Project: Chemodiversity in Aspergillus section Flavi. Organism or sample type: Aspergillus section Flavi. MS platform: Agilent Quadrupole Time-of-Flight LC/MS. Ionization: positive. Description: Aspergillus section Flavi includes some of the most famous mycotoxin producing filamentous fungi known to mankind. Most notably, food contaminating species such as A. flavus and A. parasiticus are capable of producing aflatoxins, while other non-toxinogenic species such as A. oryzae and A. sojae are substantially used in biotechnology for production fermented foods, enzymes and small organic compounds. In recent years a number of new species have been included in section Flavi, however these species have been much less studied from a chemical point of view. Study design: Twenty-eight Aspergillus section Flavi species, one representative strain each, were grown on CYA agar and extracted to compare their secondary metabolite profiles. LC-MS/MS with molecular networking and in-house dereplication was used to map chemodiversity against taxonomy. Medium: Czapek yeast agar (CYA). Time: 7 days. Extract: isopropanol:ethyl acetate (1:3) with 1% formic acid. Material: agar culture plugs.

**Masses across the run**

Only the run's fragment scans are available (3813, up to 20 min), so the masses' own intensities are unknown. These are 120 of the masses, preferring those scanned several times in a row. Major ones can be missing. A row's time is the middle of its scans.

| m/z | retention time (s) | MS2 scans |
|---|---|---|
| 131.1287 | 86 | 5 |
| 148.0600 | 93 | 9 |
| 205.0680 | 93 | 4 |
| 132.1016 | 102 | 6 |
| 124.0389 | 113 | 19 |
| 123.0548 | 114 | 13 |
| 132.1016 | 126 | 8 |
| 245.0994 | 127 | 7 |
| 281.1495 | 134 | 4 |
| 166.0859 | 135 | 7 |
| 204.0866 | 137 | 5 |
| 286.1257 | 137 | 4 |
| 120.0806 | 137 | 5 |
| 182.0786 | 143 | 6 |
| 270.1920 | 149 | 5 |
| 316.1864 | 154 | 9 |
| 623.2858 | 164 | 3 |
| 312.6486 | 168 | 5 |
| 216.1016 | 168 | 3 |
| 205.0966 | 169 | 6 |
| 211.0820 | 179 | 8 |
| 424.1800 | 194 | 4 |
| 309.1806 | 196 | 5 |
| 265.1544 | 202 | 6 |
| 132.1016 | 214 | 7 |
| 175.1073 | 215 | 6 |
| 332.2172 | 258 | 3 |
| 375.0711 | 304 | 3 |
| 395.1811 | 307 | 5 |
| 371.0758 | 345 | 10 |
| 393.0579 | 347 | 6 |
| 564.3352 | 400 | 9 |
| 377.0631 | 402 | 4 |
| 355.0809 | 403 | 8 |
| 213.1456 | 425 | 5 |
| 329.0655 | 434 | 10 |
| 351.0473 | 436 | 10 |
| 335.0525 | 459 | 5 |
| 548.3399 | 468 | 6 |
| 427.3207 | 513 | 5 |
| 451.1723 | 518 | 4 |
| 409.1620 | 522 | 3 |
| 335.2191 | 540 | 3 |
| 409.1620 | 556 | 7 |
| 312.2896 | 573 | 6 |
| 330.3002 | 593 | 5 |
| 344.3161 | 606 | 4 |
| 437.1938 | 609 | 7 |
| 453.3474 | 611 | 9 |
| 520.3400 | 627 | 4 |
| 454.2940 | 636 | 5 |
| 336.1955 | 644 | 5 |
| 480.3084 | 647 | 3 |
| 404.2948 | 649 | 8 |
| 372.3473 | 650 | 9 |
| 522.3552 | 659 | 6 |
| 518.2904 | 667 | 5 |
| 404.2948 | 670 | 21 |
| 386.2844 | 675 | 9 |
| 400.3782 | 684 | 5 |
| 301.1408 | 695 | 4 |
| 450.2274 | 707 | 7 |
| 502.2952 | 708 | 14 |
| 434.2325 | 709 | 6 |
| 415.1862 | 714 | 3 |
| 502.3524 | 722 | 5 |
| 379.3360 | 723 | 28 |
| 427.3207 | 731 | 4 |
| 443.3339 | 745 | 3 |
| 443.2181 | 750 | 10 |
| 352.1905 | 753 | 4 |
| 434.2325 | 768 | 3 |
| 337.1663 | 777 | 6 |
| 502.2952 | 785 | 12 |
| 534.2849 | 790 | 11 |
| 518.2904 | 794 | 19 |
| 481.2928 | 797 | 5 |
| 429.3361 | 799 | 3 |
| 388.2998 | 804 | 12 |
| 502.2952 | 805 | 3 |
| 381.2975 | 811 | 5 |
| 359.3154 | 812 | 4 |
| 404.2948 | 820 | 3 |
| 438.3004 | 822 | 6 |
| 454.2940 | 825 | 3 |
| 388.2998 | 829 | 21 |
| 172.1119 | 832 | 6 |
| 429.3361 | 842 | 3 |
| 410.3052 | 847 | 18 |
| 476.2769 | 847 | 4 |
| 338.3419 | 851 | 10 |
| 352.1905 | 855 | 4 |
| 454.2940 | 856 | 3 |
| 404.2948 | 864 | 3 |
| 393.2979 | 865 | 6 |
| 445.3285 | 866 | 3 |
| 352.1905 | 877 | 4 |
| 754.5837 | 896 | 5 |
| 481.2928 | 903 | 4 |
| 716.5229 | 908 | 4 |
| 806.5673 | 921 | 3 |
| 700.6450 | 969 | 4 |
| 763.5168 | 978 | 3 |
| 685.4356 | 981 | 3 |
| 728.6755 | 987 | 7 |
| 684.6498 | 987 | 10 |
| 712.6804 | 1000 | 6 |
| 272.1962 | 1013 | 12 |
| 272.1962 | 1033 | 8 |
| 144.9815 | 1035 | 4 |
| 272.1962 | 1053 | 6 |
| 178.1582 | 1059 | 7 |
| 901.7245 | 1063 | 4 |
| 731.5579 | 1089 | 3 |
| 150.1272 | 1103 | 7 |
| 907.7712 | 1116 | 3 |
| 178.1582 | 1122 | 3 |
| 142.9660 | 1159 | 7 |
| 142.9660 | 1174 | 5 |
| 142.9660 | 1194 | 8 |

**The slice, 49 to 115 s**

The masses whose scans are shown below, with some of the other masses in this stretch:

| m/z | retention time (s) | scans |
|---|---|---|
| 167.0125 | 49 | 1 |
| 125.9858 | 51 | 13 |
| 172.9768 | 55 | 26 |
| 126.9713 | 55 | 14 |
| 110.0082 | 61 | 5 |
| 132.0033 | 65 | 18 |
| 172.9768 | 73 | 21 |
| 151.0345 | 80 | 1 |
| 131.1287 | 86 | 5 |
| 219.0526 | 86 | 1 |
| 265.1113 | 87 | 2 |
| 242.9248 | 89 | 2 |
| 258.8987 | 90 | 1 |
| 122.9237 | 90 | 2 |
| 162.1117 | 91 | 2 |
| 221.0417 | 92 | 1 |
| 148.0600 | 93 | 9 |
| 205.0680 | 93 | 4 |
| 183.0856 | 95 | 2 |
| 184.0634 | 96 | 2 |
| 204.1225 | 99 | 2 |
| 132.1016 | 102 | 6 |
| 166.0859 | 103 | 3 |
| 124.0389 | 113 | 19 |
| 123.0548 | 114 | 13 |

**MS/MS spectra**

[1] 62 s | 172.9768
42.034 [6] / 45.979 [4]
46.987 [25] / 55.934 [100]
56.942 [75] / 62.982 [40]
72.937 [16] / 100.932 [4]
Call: Likely inorganic or metal-containing ion.

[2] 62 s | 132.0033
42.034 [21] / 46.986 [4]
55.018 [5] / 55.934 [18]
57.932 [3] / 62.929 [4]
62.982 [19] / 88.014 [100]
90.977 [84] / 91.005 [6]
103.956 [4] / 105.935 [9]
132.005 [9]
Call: Reads as salt cluster ion (C3H4NO2Na2+). This scan alone may not settle the call.

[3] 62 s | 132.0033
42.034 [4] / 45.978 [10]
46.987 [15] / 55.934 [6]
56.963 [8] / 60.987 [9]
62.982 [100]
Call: Likely inorganic or metal-containing ion.

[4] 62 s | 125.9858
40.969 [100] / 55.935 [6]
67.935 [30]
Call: Likely inorganic or metal-containing ion.

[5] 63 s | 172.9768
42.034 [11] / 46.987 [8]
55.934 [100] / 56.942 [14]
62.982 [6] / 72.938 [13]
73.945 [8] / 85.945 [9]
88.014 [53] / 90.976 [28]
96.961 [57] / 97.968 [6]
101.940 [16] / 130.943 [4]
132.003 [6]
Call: Likely inorganic or metal-containing ion.

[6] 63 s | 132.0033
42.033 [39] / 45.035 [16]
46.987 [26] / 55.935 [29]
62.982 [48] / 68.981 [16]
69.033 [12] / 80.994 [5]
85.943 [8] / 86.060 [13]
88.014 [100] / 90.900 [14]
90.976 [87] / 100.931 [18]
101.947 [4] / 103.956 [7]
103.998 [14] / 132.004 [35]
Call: Likely inorganic or metal-containing ion. This scan alone may not settle the call.

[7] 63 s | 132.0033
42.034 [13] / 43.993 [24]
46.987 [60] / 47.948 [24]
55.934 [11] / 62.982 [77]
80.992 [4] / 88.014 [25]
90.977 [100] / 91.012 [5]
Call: Likely inorganic or metal-containing ion.

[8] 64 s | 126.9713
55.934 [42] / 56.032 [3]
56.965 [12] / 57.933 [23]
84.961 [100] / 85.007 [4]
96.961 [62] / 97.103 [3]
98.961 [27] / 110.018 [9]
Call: Tentative composition C3H5Cl2O+. This scan alone may not settle the call.
Peak formulas, by exact mass:
- 84.961: CH3Cl2+ loss of C2H2O
- 96.961: C2H3Cl2+ loss of CH2O
Possible structures for C3H4Cl2O [M+H]+ (probability):
- Bis(chloromethyl) ketone, O=C(CCl)CCl: 0.19
- none of these: 0.81

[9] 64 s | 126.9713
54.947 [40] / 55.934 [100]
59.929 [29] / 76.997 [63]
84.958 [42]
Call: Likely inorganic or metal-containing ion.

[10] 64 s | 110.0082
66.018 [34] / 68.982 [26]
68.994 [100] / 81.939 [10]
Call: Tentative composition CH4NO5+. Some main peaks are unassigned, so the spectrum may be mixed.

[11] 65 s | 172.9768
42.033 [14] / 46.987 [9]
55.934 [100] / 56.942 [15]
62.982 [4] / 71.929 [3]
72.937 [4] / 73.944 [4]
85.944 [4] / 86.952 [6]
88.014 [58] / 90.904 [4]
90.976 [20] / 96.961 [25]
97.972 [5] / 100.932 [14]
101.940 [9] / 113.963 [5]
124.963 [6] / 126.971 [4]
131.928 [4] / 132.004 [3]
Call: Likely inorganic or metal-containing ion.

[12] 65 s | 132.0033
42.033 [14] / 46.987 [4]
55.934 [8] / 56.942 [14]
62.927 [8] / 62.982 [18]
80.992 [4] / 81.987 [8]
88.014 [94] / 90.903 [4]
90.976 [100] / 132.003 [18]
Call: Likely inorganic or metal-containing ion. This scan alone may not settle the call.

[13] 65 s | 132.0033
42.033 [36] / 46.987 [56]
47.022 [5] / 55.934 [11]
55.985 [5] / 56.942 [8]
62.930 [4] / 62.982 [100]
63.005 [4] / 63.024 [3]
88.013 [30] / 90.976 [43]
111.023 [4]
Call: Likely inorganic or metal-containing ion.

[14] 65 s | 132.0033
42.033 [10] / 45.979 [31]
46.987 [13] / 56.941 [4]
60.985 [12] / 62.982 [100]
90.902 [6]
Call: Likely inorganic or metal-containing ion.

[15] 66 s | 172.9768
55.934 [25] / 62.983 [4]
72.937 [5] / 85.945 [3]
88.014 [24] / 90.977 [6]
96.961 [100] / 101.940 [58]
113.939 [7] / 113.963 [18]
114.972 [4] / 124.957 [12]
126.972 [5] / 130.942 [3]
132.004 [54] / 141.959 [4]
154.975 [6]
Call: Likely inorganic or metal-containing ion.

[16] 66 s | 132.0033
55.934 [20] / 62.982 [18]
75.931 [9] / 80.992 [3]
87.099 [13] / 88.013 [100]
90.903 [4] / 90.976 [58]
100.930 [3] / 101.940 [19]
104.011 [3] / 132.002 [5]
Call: Likely inorganic or metal-containing ion. This scan alone may not settle the call.

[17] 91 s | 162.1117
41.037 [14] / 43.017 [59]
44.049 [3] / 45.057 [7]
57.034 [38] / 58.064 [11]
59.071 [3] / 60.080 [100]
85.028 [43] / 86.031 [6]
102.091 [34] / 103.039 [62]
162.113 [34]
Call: The ion is C7H16NO3+.
Peak formulas, by exact mass:
- 41.037: C3H5+ loss of C4H11NO3
- 43.017: C2H3O+ loss of C5H13NO2
- 57.034: C3H5O+ loss of C4H11NO2
- 58.064: C3H8N+ loss of C4H8O3
- 60.080: C3H10N+ loss of C4H6O3
- 85.028: C4H5O2+
- 102.091: C5H12NO+ loss of C2H4O2
- 103.039: C4H7O3+ loss of C3H9N
- 162.113: precursor

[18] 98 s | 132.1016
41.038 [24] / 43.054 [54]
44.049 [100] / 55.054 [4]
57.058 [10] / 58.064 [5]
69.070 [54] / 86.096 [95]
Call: Level 3: C6H13NO2 | [M+H]+ | Leucine or isomer | CC(C)CC(N)C(=O)O Could also be Isoleucine (CCC(C)C(N)C(=O)O).
Peak formulas, by exact mass:
- 41.038: C3H5+ loss of C3H9NO2
- 43.054: C3H7+ loss of C3H7NO2
- 44.049: C2H6N+ loss of C4H8O2
- 69.070: C5H9+ loss of CH5NO2
- 86.096: C5H12N+ loss of CH2O2

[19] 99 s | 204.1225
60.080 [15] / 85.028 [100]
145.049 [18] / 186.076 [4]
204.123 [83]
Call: The ion is C9H18NO4+.
Peak formulas, by exact mass:
- 60.080: C3H10N+ loss of C6H8O4
- 85.028: C4H5O2+ loss of C5H13NO2
- 145.049: C6H9O4+ loss of C3H9N
- 204.123: precursor

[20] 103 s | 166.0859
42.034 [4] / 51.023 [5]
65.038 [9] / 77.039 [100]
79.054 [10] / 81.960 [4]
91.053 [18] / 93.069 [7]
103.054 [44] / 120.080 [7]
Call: The ion is C9H12NO2+.
Peak formulas, by exact mass:
- 42.034: C2H4N+ loss of C7H8O2
- 51.023: C4H3+ loss of C5H9NO2
- 65.038: C5H5+ loss of C4H7NO2
- 77.039: C6H5+ loss of C3H7NO2
- 79.054: C6H7+ loss of C3H5NO2
- 91.053: C7H7+ loss of C2H5NO2
- 93.069: C7H9+ loss of C2H3NO2
- 103.054: C8H7+ loss of CH5NO2
- 120.080: C8H10N+ loss of CH2O2

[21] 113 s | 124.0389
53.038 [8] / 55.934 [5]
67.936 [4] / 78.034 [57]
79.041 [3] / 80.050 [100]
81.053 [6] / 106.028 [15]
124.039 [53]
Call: [M+H]+ of C6H5NO2, probably nicotinic acid, O=C(O)c1cccnc1. Likely class: Pyridines and derivatives.
Peak formulas, by exact mass:
- 53.038: C4H5+ loss of C2HNO2
- 78.034: C5H4N+ loss of CH2O2
- 80.050: C5H6N+ loss of CO2
- 106.028: C6H4NO+ loss of H2O
- 124.039: precursor
Possible structures for C6H5NO2 [M+H]+ (probability):
- nicotinic acid, O=C(O)c1cccnc1: 0.87
- none of these: 0.13

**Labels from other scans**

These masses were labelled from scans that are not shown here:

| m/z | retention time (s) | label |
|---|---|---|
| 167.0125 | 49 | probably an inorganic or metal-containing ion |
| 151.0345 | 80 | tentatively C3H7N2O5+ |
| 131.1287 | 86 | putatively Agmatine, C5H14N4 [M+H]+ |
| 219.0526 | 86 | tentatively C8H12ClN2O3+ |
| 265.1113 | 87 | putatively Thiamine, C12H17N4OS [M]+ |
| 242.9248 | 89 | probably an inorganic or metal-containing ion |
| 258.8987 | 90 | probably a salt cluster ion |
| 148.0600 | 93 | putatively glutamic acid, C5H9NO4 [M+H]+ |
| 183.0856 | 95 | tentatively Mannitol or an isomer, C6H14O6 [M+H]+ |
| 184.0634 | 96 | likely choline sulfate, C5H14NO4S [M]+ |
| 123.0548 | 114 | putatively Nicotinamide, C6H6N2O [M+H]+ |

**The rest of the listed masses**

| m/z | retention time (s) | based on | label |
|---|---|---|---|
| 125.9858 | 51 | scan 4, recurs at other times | probably an inorganic or metal-containing ion (perhaps background, or a peak's tail) |
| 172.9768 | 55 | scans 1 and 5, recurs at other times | probably an inorganic or metal-containing ion (perhaps background, or a peak's tail) |
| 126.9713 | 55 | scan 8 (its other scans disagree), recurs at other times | tentatively C3H5Cl2O+ (perhaps background, or a peak's tail) |
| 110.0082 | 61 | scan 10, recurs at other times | tentatively CH4NO5+ (the spectrum may be mixed) (perhaps background, or a peak's tail) |
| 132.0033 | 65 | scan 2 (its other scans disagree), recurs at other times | probably a salt cluster ion (perhaps background, or a peak's tail) |
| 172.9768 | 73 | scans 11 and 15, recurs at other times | probably an inorganic or metal-containing ion (perhaps background, or a peak's tail) |
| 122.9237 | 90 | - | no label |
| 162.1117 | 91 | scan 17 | C7H16NO3+ |
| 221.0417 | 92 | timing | probably [M+K]+ of the molecule that gives 183.0856 (tentatively Mannitol or an isomer) |
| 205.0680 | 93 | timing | probably [M+Na]+ of the molecule that gives 183.0856 (tentatively Mannitol or an isomer) |
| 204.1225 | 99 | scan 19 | C9H18NO4+ |
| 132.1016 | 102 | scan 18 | tentatively Leucine or an isomer, C6H13NO2 [M+H]+ |
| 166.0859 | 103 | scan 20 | C9H12NO2+ |
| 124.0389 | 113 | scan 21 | likely nicotinic acid, C6H5NO2 [M+H]+ |

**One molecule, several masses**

- At 95 s, 3 masses probably come from one molecule, tentatively Mannitol or an isomer (C6H14O6): 183.0856 [M+H]+, 205.0680 [M+Na]+ and 221.0417 [M+K]+.